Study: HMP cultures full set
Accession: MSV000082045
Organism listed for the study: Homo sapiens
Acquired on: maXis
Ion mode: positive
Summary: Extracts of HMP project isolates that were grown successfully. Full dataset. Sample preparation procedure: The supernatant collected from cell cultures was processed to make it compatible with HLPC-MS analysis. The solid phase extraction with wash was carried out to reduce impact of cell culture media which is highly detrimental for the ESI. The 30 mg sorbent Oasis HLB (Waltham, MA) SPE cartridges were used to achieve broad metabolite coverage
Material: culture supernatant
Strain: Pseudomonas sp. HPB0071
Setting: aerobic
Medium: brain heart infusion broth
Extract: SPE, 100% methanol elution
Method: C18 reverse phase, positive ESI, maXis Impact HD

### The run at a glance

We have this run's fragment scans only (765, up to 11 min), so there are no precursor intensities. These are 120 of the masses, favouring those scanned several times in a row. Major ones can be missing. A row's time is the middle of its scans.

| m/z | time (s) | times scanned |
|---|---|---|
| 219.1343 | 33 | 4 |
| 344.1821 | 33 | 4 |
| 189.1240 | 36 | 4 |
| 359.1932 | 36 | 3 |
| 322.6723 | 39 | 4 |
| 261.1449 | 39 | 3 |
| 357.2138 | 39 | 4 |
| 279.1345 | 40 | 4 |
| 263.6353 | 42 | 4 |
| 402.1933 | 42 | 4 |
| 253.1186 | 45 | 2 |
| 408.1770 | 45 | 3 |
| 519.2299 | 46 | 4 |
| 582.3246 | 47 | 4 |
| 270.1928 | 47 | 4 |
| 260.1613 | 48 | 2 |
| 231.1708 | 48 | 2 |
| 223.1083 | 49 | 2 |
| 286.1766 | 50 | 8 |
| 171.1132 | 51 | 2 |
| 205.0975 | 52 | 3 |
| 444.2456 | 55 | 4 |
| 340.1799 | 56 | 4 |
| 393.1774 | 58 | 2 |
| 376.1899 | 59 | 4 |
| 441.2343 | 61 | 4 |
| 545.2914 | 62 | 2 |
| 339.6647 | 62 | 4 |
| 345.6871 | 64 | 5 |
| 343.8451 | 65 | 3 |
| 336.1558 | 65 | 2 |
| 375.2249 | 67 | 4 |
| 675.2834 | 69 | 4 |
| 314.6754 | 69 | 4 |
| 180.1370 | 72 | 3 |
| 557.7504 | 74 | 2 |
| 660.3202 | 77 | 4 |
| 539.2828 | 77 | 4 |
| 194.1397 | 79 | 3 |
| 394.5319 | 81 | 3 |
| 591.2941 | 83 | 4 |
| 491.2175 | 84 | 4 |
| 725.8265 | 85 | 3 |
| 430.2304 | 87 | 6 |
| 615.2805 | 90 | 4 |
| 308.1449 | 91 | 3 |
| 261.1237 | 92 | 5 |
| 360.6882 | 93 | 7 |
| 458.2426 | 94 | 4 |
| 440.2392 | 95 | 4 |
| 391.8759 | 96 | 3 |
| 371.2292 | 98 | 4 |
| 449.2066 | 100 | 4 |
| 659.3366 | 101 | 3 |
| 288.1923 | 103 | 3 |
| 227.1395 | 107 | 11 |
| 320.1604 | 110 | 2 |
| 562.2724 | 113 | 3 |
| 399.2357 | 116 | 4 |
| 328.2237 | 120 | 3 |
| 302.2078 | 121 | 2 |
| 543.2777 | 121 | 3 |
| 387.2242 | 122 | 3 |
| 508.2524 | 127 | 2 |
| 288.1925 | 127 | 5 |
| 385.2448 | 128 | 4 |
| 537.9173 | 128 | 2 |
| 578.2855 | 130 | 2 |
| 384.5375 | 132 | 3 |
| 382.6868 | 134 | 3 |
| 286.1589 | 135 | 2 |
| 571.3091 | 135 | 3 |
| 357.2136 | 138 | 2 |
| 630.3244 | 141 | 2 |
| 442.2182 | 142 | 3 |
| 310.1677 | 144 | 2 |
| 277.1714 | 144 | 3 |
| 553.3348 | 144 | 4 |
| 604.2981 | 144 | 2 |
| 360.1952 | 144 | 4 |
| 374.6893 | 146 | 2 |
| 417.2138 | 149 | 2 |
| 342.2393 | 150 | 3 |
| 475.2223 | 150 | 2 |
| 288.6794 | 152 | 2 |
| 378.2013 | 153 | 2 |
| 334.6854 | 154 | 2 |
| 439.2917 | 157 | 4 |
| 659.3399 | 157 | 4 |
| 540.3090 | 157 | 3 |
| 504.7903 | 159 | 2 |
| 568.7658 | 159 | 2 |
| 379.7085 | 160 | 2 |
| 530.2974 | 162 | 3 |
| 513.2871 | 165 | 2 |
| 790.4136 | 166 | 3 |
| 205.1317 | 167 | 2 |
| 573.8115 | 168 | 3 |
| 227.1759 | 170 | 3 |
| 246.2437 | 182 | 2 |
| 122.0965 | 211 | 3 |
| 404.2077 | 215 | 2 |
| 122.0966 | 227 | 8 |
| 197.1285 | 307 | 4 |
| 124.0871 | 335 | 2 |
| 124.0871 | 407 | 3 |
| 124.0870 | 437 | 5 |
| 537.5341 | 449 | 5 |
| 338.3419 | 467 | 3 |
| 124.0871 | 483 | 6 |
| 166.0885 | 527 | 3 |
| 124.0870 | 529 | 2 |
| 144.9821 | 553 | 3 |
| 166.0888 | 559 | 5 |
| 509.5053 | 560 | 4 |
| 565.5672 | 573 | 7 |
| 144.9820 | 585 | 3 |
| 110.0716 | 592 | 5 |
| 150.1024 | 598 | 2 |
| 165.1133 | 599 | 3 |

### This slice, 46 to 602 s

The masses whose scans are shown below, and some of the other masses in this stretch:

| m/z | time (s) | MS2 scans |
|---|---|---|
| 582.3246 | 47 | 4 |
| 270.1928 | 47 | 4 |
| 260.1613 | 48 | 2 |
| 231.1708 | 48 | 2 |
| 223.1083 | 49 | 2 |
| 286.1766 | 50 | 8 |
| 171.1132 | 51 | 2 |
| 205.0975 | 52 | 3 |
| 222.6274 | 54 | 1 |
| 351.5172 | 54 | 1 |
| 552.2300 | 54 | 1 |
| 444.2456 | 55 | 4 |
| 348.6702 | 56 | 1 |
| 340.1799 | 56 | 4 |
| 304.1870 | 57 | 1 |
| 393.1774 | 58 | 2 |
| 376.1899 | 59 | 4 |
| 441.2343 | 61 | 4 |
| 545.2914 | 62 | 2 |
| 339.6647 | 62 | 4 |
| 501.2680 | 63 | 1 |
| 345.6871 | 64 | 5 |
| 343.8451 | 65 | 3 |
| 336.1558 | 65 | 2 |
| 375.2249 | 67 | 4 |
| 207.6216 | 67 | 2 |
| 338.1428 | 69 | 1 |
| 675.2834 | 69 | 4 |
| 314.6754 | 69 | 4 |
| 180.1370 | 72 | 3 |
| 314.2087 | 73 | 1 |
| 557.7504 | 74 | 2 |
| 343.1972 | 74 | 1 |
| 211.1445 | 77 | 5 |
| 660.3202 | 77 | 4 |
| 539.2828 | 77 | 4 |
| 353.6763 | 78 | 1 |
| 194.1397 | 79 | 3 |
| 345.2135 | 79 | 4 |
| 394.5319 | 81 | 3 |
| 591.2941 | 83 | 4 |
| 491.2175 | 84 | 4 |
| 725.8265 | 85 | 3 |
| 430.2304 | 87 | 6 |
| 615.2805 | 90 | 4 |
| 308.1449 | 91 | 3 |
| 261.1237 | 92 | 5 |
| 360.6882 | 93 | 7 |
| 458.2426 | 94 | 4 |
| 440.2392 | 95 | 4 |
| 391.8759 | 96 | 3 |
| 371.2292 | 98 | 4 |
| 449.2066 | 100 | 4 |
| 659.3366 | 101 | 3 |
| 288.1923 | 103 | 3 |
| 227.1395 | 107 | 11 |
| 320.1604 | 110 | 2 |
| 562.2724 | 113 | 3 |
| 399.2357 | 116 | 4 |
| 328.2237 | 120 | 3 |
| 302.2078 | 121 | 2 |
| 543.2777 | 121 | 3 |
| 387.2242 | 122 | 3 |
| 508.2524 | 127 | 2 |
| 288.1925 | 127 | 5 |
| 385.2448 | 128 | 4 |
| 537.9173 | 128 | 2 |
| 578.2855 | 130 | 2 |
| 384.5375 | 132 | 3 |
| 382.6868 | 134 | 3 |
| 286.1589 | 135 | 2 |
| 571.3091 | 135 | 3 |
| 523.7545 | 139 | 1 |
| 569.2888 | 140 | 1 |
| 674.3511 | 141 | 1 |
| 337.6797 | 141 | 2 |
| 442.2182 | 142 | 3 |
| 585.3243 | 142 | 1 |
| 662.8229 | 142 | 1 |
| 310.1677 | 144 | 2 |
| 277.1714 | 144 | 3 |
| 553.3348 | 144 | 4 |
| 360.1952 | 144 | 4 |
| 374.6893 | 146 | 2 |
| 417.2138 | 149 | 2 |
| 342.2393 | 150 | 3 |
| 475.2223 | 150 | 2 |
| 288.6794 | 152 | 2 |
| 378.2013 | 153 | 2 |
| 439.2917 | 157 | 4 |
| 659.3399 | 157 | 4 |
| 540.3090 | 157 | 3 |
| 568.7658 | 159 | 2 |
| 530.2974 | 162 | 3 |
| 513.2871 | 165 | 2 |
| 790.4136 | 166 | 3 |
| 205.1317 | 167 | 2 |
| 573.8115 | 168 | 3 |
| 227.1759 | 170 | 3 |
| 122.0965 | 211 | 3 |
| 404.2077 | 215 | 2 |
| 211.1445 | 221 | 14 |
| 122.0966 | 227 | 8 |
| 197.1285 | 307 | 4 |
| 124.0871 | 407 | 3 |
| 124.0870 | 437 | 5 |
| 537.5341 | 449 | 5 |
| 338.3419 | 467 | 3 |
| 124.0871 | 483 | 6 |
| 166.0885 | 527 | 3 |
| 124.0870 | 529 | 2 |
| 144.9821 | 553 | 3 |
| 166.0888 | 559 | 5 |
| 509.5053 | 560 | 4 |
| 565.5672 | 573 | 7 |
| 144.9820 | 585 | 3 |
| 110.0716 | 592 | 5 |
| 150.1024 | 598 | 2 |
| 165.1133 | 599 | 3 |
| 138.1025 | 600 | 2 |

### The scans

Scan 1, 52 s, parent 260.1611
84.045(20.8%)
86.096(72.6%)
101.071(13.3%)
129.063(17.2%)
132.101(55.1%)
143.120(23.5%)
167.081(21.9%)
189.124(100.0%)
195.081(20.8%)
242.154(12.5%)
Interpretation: Likely formula C11H21N3O4 ([M+H]+, ion C11H22N3O4+). Confidence 0.85.
Possible structures for C11H21N3O4 [M+H]+ (probability): 0.14 Ala-Gly-Ile, CCC(C)C(NC(=O)CNC(=O)C(C)N)C(=O)O | 0.05 Ala-Gly-Leu, CC(C)CC(NC(=O)CNC(=O)C(C)N)C(=O)O | 0.03 CCC(C)C(NC(=O)CNC(=O)CNC)C(=O)O (in silico) | 0.03 CNCC(=O)NCC(=O)NC(CC(C)C)C(=O)O (in silico) | 0.75 not listed
Fragment ions: 84.045 C4H6NO+ | 86.096 C5H12N+ | 101.071 C4H9N2O+ | 132.101 C6H14NO2+ | 167.081 C8H11N2O2+ | 189.124 C8H17N2O3+ (C3H5NO lost)

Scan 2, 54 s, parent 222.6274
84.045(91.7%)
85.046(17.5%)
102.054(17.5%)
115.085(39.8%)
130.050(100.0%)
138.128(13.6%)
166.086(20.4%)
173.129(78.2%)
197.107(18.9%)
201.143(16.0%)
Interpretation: Not annotated.

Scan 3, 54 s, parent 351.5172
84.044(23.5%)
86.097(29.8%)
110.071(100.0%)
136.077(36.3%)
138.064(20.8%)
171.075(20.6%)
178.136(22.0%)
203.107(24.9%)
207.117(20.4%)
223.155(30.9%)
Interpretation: By mass alone: 86.097 C5H12N+, 84.044 C4H6NO+. Often a marker: 86.097 (leucine or isoleucine immonium), 84.044 (glutamate or glutamine fragment); isomers are possible.

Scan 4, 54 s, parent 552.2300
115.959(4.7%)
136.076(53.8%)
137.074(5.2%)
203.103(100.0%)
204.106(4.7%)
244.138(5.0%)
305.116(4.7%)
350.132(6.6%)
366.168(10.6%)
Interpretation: [M+H]+ of C24H33N5O10; a weak lead is CC(NC(=O)C(N)CC(=O)O)C(=O)NC(Cc1ccc(O)cc1)C(=O)N1CCCC1C(=O)NC(CO)C(=O)O or something close to it. Confidence 0.52.
Fragment ions: 136.076 C8H10NO+ | 203.103 C8H15N2O4+

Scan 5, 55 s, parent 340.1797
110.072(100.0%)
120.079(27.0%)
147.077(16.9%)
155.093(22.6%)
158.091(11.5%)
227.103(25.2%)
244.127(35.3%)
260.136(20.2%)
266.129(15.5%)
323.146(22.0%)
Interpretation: Unknown.

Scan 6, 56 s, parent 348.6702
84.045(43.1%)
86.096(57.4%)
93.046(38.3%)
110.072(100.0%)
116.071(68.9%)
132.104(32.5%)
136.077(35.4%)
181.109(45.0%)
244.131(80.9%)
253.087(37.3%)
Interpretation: By mass alone: 116.071 C5H10NO2+, 86.096 C5H12N+, 84.045 C4H6NO+. Often a marker: 86.096 (leucine or isoleucine immonium), 84.045 (glutamate or glutamine fragment); isomers are possible.

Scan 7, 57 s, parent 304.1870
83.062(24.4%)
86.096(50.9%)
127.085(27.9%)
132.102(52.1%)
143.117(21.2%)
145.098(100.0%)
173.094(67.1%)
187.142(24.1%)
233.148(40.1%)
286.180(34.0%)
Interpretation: Likely formula C13H25N3O5 ([M+H]+, ion C13H26N3O5+). Confidence 1.00.
Possible structures for C13H25N3O5 [M+H]+ (probability): 0.06 Ala-Thr-Ile, CCC(C)C(NC(=O)C(NC(=O)C(C)N)C(C)O)C(=O)O | 0.05 Ala-Thr-Leu, CC(C)CC(NC(=O)C(NC(=O)C(C)N)C(C)O)C(=O)O | 0.89 not listed
Fragment ions: 86.096 C5H12N+ | 127.085 C6H11N2O+ | 132.102 C6H14NO2+ | 143.117 C7H15N2O+ | 173.094 C10H11N3+• | 187.142 C9H19N2O2+ | 233.148 C10H21N2O4+ (C3H5NO lost)

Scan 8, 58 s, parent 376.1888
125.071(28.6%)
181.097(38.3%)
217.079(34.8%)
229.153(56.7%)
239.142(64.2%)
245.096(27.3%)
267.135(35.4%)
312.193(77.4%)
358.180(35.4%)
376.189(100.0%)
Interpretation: Best ion formula, uncertain: C16H30N3O5S+. Confidence 0.60.
Possible structures for C16H29N3O5S [M+H]+ (probability): 0.05 CC(C)CC(NC(=O)C1CCCN1C(=O)C(N)CCS(C)=O)C(=O)O (in silico) | 0.04 CCC(C)C(NC(=O)C1CCCN1C(=O)C(N)CCS(C)=O)C(=O)O (in silico) | 0.03 CCC(C)C(NC(=O)C(CCS(C)=O)NC(=O)C1CCCN1)C(=O)O (in silico) | 0.88 not listed
Fragment ions: 125.071 C6H9N2O+ | 181.097 C9H13N2O2+ | 229.153 C11H21N2O3+ | 239.142 C9H23N2O3S+ | 245.096 C10H17N2O3S+ | 358.180 C16H28N3O4S+ (H2O lost) | 376.189 precursor

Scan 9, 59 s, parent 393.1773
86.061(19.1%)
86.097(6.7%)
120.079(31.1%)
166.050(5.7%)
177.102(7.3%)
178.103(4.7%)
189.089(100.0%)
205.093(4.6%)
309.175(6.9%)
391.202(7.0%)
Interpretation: Likely formula C18H24N4O6 ([M+H]+, ion C18H25N4O6+). A better scan would help confirm this. Confidence 0.72.
Fragment ions: 86.097 C5H12N+ | 166.050 C8H8NO3+ | 177.102 C10H13N2O+ | 189.089 C10H11N3O+• | 205.093 C6H13N4O4+

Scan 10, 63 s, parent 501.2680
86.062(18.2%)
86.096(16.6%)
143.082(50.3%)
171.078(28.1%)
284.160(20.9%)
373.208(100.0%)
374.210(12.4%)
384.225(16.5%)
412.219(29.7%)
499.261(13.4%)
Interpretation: Likely formula C21H36N6O8 ([M+H]+, ion C21H37N6O8+). Confidence 0.77.
Fragment ions: 86.096 C5H12N+ | 143.082 C6H11N2O2+ | 171.078 C10H9N3+• | 284.160 C13H22N3O4+ | 373.208 C16H29N4O6+ | 412.219 C18H30N5O6+ (C3H7NO2 lost)

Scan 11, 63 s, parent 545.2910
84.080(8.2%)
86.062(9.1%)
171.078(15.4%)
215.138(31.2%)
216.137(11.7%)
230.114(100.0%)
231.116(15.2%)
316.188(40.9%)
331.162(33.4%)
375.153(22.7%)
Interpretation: Likely formula C23H40N6O9 ([M+H]+, ion C23H41N6O9+). Confidence 0.76.
Possible structures for C23H40N6O9 [M+H]+ (probability): 0.12 CC(C)C(NC(=O)C1CCCN1C(=O)C(NC(=O)C(CCC(N)=O)NC(=O)C(N)C(C)O)C(C)O)C(=O)O (in silico) | 0.88 not listed
Fragment ions: 84.080 C5H10N+ | 171.078 C10H9N3+• | 215.138 C10H19N2O3+ | 216.137 C14H18NO+ | 331.162 C13H23N4O6+ | 375.153 C14H23N4O8+

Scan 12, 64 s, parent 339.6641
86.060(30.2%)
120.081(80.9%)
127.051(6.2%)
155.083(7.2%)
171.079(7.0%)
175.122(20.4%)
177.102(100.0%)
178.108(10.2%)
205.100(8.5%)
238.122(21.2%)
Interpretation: By mass alone: 120.081 C8H10N+, 86.060 C4H8NO+. Often a marker: 120.081 (phenylalanine immonium); isomers are possible.

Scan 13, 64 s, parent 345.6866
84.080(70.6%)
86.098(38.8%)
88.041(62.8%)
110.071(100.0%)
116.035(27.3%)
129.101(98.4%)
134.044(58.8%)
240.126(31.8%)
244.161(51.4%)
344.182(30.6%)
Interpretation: By mass alone: 84.080 C5H10N+. Often a marker: 84.080 (lysine or pipecolate immonium); isomers are possible.

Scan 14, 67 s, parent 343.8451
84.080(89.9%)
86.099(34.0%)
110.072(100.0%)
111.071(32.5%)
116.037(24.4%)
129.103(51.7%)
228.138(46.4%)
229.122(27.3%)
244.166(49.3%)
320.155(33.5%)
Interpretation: By mass alone: 129.103 C6H13N2O+, 84.080 C5H10N+. Often a marker: 84.080 (lysine or pipecolate immonium); isomers are possible.

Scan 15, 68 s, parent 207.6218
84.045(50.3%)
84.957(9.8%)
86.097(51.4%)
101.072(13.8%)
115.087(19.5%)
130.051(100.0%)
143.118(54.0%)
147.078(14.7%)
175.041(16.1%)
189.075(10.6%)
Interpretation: No annotation.

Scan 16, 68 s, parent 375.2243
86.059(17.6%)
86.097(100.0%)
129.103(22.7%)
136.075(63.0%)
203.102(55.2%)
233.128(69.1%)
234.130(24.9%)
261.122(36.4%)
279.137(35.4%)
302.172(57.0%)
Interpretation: Likely formula C16H30N4O6 ([M+H]+, ion C16H31N4O6+). A better scan would help confirm this. Confidence 0.93.
Fragment ions: 86.059 C4H8NO+ | 86.097 C5H12N+ | 129.103 C6H13N2O+ | 136.075 C8H10NO+ | 203.102 C8H15N2O4+ | 233.128 C13H17N2O2+ | 261.122 C14H17N2O3+

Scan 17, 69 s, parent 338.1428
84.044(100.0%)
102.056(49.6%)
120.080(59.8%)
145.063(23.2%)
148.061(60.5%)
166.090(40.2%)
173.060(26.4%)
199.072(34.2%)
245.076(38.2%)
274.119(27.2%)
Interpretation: By mass alone: 120.080 C8H10N+, 102.056 C4H8NO2+, 84.044 C4H6NO+. Often a marker: 120.080 (phenylalanine immonium), 84.044 (glutamate or glutamine fragment); isomers are possible.

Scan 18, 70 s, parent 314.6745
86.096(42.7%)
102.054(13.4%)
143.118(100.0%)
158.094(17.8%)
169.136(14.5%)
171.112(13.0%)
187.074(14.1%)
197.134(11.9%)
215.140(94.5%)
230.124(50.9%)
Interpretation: By mass alone: 102.054 C4H8NO2+, 86.096 C5H12N+. Often a marker: 86.096 (leucine or isoleucine immonium); isomers are possible.

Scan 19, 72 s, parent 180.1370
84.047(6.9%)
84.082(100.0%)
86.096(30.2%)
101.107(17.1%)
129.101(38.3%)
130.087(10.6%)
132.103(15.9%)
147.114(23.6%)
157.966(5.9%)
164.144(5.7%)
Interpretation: Best ion formula, uncertain: C11H18NO+. A better scan would help confirm this. Confidence 0.78.
Fragment ions: 84.082 C5H10N+ (C6H8O lost) | 86.096 C5H12N+ (C6H6O lost)

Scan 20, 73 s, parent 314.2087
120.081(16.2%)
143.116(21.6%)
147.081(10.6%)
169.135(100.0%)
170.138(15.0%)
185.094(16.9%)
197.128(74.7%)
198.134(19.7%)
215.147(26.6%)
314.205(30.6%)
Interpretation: Best ion formula, uncertain: C15H28N3O4+. A better scan would help confirm this.

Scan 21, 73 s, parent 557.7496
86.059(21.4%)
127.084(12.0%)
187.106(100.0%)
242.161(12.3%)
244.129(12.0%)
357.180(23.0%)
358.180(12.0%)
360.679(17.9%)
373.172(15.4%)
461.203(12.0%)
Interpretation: By mass alone: 86.059 C4H8NO+.

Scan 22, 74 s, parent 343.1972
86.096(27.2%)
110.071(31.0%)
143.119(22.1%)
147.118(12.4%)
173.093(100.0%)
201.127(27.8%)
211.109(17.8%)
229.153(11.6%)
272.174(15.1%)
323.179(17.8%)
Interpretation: Likely formula C15H26N4O5 ([M+H]+, ion C15H27N4O5+). A better scan would help confirm this. Confidence 0.79.
Fragment ions: 86.096 C5H12N+ | 110.071 C5H8N3+ | 143.119 C7H15N2O+ | 173.093 C10H11N3+• | 211.109 C13H13N3+• | 229.153 C11H21N2O3+

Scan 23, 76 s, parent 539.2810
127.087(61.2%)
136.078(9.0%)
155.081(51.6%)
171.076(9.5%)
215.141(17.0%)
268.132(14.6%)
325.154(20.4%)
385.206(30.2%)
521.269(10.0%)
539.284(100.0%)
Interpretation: Likely formula C24H38N6O8 ([M+H]+, ion C24H39N6O8+). Confidence 0.90.
Possible structures for C24H38N6O8 [M+H]+ (probability): 0.20 CC(C)C(NC(=O)C1CCCN1C(=O)CNC(=O)C1CC(O)CN1C(=O)C1CCCN1C(=O)CN)C(=O)O (in silico) | 0.80 not listed
Fragment ions: 127.087 C6H11N2O+ | 155.081 C7H11N2O2+ | 171.076 C7H11N2O3+ | 215.141 C13H17N3+• | 268.132 C17H18NO2+ | 325.154 C16H23NO6+• | 521.269 C24H37N6O7+ (H2O lost)

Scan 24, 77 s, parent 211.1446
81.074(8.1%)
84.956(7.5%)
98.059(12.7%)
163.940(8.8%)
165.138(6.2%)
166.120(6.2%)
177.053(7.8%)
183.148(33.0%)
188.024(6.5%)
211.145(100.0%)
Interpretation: Neutral losses: CH2O2 to 165.138. By mass alone: 165.138 C10H17N2+.

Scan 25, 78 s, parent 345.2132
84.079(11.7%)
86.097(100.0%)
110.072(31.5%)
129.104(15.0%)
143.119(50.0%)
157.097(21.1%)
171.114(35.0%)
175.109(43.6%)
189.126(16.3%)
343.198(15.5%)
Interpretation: Best ion formula, uncertain: C15H29N4O5+. A better scan would help confirm this. Confidence 0.79.
Fragment ions: 86.097 C5H12N+ | 110.072 C5H8N3+ | 157.097 C7H13N2O2+ | 171.114 C8H15N2O2+ | 175.109 C10H13N3+• | 189.126 C13H17O+

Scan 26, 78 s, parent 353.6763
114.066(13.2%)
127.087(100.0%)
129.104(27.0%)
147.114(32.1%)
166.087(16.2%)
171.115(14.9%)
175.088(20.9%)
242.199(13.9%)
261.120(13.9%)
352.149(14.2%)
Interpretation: Unknown.

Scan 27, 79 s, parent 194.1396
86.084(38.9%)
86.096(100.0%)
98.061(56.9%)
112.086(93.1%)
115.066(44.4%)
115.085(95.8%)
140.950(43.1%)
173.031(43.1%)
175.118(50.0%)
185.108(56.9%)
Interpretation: Best ion formula, uncertain: C8H20NO4+. A better scan would help confirm this. Much of the strong signal is not assigned to this ion.

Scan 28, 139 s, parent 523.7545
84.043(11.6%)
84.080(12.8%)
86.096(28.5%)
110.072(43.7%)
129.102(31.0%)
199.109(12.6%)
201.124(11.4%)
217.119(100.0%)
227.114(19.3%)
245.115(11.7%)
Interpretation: By mass alone: 86.096 C5H12N+, 84.080 C5H10N+. Often a marker: 86.096 (leucine or isoleucine immonium); isomers are possible.

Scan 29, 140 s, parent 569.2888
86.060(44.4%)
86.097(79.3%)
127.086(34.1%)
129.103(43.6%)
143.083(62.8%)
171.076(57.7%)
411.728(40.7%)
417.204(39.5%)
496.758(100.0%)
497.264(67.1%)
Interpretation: By mass alone: 129.103 C6H13N2O+, 86.097 C5H12N+, 86.060 C4H8NO+. Often a marker: 86.097 (leucine or isoleucine immonium); isomers are possible.

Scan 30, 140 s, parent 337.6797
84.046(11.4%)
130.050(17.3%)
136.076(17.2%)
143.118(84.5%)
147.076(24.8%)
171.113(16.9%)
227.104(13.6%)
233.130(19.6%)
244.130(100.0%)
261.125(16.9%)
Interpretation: By mass alone: 136.076 C8H10NO+, 130.050 C5H8NO3+. Often a marker: 136.076 (tyrosine immonium); isomers are possible.

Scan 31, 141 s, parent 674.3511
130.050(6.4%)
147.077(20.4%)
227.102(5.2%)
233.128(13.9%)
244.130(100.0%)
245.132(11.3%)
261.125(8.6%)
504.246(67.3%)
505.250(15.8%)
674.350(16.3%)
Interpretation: [M+H]+ of C32H47N7O9; a weak lead is CC(N)C(=O)NC(C(=O)N1CCCC1C(=O)NC(Cc1ccc(O)cc1)C(=O)N1CCCC1C(=O)NC(CCC(N)=O)C(=O)O)C(C)C or something close to it. Confidence 0.51.
Fragment ions: 130.050 C5H8NO3+ | 147.077 C5H11N2O3+ | 233.128 C13H17N2O2+ | 674.350 precursor

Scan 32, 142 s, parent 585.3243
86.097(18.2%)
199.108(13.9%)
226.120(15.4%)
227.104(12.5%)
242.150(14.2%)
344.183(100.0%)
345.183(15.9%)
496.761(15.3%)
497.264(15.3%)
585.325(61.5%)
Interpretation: Likely formula C26H44N6O9 ([M+H]+, ion C26H45N6O9+). Confidence 0.78.
Fragment ions: 86.097 C5H12N+ | 199.108 C9H15N2O3+ | 242.150 C11H20N3O3+ | 585.325 precursor

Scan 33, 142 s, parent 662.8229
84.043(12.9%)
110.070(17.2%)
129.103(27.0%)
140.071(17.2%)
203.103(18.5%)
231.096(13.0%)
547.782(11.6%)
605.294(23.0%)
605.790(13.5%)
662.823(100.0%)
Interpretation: By mass alone: 140.071 C7H10NO2+, 129.103 C6H13N2O+.

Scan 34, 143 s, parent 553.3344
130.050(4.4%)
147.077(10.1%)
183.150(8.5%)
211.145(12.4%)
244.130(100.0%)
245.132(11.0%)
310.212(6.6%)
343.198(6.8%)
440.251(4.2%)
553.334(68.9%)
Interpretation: [M+H]+ of C26H44N6O7; a weak lead is CC(C)CC(N)C(=O)N1CCCC1C(=O)NC(C(=O)N1CCCC1C(=O)NC(CCC(N)=O)C(=O)O)C(C)C or something close to it. Confidence 0.54.
Fragment ions: 130.050 C5H8NO3+ | 147.077 C5H11N2O3+ | 183.150 C10H19N2O+ | 211.145 C11H19N2O2+ | 310.212 C16H28N3O3+ | 553.334 precursor

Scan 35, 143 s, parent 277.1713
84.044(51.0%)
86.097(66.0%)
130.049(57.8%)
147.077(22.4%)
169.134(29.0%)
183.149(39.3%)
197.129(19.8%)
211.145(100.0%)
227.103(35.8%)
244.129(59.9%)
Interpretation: By mass alone: 86.097 C5H12N+, 84.044 C4H6NO+. Often a marker: 86.097 (leucine or isoleucine immonium), 84.044 (glutamate or glutamine fragment); isomers are possible.

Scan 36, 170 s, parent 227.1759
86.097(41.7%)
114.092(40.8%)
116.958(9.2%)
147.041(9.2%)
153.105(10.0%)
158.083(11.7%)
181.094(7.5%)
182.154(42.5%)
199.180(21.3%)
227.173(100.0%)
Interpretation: The ion is C12H23N2O2+. Confidence 0.97.
Fragment ions: 86.097 C5H12N+ | 114.092 C6H12NO+ | 182.154 C11H20NO+ (CH3NO lost) | 199.180 C11H23N2O+ (CO lost) | 227.173 precursor

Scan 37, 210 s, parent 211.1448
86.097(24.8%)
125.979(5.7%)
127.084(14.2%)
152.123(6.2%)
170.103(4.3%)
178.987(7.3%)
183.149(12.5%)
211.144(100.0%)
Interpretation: Likely formula C11H18N2O2 ([M+H]+, ion C11H19N2O2+). Confidence 0.92.
Possible structures for C11H18N2O2 [M+H]+ (probability): 0.21 Cyclo(proline-leucine), CC(C)CC1NC(=O)C2CCCN2C1=O | 0.79 not listed
Fragment ions: 86.097 C5H12N+ | 183.149 C10H19N2O+ (CO lost) | 211.144 precursor

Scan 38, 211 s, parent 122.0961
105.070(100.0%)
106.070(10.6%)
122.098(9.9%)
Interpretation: The ion is C8H12N+. Confidence 0.99.
Fragment ions: 105.070 C8H9+ (NH3 lost)

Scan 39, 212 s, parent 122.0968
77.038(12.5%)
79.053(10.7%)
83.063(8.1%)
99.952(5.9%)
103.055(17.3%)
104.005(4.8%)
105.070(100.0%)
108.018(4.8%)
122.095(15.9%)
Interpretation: The ion is C8H12N+. Confidence 1.00.
Fragment ions: 77.038 C6H5+ (C2H7N lost) | 105.070 C8H9+ (NH3 lost) | 122.095 precursor

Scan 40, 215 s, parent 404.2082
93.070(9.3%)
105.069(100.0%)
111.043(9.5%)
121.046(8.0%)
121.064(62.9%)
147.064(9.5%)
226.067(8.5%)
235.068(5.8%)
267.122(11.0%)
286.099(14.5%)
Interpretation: Likely formula C22H26O6 ([M+NH4]+, ion C22H30NO6+). Confidence 0.91.
Possible structures for C22H26O6 [M+NH4]+ (probability): 0.47 Cc1ccc(C2OC3COC(c4ccc(C)cc4)OC3C(C(O)CO)O2)cc1 | 0.09 Cc1ccc(C2OCC(C(O)C(O)C3COC(c4ccc(C)cc4)O3)O2)cc1 | 0.04 Cc1ccccc1C1OC2COC(c3ccccc3C)OC2C(C(O)CO)O1 | 0.03 Cc1ccc(C2OCC(C3OC(c4ccc(C)cc4)OC3C(O)CO)O2)cc1 | 0.37 not listed
Fragment ions: 93.070 C7H9+ | 105.069 C8H9+ | 111.043 C6H7O2+ | 121.064 C8H9O+ | 147.064 C6H11O4+ | 267.122 C14H19O5+ | 286.099 C20H14O2+•

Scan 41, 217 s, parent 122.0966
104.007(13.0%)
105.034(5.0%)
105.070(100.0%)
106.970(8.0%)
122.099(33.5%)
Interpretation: The ion is C8H12N+. Confidence 1.00.
Fragment ions: 105.070 C8H9+ (NH3 lost)

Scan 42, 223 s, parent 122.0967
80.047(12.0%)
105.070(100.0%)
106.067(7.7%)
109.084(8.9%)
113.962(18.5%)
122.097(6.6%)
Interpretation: The ion is C8H12N+. Confidence 1.00.
Fragment ions: 105.070 C8H9+ (NH3 lost) | 122.097 precursor

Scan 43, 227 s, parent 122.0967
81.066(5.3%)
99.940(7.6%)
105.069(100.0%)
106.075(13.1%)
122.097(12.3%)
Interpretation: The ion is C8H12N+. Confidence 1.00. Class: Benzene and substituted derivatives.
Fragment ions: 105.069 C8H9+ (NH3 lost) | 122.097 precursor

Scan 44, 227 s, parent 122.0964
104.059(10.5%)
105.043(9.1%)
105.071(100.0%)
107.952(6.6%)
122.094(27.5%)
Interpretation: The ion is C8H12N+. Confidence 0.97.
Fragment ions: 105.071 C8H9+ (NH3 lost)

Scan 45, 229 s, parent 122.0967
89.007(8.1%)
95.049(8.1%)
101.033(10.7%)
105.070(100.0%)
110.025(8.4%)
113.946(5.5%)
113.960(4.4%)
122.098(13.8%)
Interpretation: The ion is C8H12N+. Confidence 1.00.
Fragment ions: 105.070 C8H9+ (NH3 lost)

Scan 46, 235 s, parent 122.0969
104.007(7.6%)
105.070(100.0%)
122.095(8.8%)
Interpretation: The ion is C8H12N+. Confidence 1.00. Class: Benzene and substituted derivatives.
Fragment ions: 105.070 C8H9+ (NH3 lost) | 122.095 precursor

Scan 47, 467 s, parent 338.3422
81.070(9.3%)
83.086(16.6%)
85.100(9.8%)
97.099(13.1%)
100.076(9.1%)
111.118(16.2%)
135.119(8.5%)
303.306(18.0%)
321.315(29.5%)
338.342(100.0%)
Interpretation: Likely formula C22H43NO ([M+H]+, ion C22H44NO+). Confidence 0.97.
Fragment ions: 81.070 C6H9+ | 83.086 C6H11+ | 85.100 C6H13+ | 100.076 C5H10NO+ | 303.306 C22H39+ (H2O + NH3 lost) | 321.315 C22H41O+ (NH3 lost) | 338.342 precursor

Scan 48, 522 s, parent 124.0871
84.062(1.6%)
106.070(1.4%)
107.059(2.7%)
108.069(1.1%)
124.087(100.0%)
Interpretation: Likely formula C6H9N3 ([M+H]+, ion C6H10N3+). Confidence 0.97.
Fragment ions: 107.059 C6H7N2+ (NH3 lost) | 108.069 C6H8N2+• | 124.087 precursor

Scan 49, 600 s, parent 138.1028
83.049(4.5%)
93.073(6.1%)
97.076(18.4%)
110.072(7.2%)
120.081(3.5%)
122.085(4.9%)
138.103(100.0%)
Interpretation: The ion is C7H12N3+. Confidence 0.96.
Fragment ions: 97.076 C5H9N2+ (C2H3N lost) | 110.072 C5H8N3+ (C2H4 lost) | 138.103 precursor

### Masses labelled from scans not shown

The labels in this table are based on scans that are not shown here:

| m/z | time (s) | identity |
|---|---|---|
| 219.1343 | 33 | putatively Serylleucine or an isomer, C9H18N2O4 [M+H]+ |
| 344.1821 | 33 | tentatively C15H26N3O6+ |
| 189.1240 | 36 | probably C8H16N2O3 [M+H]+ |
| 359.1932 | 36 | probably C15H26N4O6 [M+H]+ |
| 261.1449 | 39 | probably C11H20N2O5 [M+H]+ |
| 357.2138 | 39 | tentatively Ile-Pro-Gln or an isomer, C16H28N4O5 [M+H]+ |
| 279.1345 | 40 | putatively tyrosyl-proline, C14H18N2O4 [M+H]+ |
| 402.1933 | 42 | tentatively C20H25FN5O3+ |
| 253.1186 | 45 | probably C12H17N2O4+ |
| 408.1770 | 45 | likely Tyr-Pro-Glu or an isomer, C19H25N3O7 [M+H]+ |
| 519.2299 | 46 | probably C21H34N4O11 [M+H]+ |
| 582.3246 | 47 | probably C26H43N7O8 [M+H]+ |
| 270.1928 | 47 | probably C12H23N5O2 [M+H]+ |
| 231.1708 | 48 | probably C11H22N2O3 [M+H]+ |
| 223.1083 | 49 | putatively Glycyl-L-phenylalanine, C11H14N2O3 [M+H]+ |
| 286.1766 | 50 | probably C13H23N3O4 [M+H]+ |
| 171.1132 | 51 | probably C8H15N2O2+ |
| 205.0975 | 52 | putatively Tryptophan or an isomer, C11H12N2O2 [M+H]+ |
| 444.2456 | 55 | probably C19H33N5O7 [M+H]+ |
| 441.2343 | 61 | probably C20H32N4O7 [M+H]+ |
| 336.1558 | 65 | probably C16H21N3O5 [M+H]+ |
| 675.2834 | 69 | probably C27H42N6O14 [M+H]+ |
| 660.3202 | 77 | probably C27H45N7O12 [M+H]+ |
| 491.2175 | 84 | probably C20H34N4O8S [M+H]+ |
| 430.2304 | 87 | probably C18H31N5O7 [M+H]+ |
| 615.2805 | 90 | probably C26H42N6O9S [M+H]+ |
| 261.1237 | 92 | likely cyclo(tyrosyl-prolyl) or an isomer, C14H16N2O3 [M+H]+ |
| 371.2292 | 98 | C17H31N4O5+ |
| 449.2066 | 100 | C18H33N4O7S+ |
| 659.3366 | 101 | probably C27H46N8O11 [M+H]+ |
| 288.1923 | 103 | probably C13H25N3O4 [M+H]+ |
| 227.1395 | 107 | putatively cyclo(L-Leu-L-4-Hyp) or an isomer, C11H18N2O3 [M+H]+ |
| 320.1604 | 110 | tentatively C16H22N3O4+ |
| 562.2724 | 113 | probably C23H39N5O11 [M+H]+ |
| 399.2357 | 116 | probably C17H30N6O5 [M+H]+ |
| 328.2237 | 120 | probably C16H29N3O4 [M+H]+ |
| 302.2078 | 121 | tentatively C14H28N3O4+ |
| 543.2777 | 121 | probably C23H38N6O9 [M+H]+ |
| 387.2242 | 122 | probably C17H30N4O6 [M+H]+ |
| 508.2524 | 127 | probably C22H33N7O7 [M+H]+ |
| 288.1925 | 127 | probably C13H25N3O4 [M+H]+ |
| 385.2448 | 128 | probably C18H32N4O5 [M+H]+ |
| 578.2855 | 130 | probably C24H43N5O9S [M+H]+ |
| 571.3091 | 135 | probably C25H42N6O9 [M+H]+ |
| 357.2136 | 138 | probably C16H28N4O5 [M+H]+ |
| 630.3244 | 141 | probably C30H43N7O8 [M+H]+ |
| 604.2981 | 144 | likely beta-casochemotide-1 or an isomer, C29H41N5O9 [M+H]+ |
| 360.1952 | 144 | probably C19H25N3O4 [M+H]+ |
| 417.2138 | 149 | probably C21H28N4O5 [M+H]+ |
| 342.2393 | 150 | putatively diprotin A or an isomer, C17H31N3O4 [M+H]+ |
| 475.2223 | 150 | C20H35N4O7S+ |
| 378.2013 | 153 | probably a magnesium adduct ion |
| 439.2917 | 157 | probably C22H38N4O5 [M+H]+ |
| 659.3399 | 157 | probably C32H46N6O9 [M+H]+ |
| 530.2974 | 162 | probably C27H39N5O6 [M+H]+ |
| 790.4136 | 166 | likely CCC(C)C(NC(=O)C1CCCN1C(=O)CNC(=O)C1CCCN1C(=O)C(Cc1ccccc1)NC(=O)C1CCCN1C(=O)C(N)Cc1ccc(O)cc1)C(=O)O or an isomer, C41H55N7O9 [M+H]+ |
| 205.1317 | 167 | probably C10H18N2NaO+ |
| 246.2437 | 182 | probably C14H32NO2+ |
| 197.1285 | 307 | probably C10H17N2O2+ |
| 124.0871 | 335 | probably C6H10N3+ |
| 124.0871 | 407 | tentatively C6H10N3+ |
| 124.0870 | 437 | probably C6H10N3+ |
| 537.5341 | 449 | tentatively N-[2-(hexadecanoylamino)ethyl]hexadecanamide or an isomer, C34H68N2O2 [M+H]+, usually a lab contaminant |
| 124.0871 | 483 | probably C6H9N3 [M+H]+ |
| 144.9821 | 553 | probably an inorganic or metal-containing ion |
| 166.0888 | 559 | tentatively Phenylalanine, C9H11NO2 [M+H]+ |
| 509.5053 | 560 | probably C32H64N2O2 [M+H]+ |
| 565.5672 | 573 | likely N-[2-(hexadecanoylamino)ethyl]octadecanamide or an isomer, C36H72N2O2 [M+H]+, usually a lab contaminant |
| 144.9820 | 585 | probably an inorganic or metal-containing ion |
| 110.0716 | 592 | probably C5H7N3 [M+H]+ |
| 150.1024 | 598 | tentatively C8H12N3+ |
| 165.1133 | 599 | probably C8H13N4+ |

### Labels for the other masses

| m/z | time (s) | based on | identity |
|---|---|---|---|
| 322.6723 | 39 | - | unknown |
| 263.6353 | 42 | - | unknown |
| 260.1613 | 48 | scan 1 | probably C11H21N3O4 [M+H]+ |
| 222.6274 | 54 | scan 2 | unknown |
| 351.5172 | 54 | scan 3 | unknown |
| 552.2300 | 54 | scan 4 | tentatively CC(NC(=O)C(N)CC(=O)O)C(=O)NC(Cc1ccc(O)cc1)C(=O)N1CCCC1C(=O)NC(CO)C(=O)O or an isomer, C24H33N5O10 [M+H]+ |
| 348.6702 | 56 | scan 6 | unknown |
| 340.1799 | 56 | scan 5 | unknown |
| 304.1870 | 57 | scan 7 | probably C13H25N3O5 [M+H]+ |
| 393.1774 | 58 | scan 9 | probably C18H24N4O6 [M+H]+ |
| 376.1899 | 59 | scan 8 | tentatively C16H30N3O5S+ |
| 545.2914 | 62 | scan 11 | probably C23H40N6O9 [M+H]+ |
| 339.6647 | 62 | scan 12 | unknown |
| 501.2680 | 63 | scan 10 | probably C21H36N6O8 [M+H]+ |
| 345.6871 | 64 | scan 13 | unknown |
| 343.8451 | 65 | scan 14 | unknown |
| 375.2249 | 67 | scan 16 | probably C16H30N4O6 [M+H]+ |
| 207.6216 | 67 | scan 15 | unknown |
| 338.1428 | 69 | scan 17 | unknown |
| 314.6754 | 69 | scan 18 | unknown |
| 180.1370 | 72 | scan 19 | tentatively C11H18NO+ |
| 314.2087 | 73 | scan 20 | tentatively C15H28N3O4+ |
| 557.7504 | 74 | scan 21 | unknown |
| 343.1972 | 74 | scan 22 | probably C15H26N4O5 [M+H]+ |
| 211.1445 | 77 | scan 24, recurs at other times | unknown (perhaps background, or a peak's tail) |
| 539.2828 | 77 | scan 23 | probably C24H38N6O8 [M+H]+ |
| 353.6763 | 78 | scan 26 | unknown |
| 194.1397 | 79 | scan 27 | tentatively C8H20NO4+ (the spectrum may be mixed) |
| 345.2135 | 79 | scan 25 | tentatively C15H29N4O5+ |
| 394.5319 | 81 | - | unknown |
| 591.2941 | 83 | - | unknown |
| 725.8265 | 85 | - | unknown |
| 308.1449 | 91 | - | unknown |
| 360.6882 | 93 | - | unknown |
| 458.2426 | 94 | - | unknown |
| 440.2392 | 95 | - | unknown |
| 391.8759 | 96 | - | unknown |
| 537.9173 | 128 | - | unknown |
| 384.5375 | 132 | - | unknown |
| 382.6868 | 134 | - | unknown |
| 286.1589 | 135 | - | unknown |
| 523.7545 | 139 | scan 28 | unknown |
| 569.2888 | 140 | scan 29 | unknown |
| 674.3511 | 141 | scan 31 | tentatively CC(N)C(=O)NC(C(=O)N1CCCC1C(=O)NC(Cc1ccc(O)cc1)C(=O)N1CCCC1C(=O)NC(CCC(N)=O)C(=O)O)C(C)C or an isomer, C32H47N7O9 [M+H]+ |
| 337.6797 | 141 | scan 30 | unknown |
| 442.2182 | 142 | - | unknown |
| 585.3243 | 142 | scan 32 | probably C26H44N6O9 [M+H]+ |
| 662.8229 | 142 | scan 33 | unknown |
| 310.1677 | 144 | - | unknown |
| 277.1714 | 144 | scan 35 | unknown |
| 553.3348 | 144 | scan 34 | tentatively CC(C)CC(N)C(=O)N1CCCC1C(=O)NC(C(=O)N1CCCC1C(=O)NC(CCC(N)=O)C(=O)O)C(C)C or an isomer, C26H44N6O7 [M+H]+ |
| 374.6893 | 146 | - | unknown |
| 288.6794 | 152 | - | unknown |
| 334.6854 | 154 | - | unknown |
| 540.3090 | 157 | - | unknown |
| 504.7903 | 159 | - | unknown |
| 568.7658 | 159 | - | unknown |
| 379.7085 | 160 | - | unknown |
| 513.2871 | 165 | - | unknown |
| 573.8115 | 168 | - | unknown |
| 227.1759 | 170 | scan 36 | C12H23N2O2+ |
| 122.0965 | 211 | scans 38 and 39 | C8H12N+ |
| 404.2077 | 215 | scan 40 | probably C22H26O6 [M+NH4]+ |
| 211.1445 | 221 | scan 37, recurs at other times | probably C11H18N2O2 [M+H]+ (perhaps background, or a peak's tail) |
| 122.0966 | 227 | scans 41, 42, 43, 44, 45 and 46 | C8H12N+ |
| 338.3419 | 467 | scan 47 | probably C22H43NO [M+H]+ |
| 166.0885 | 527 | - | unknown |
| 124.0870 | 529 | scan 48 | probably C6H9N3 [M+H]+ |
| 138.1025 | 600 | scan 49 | C7H12N3+ |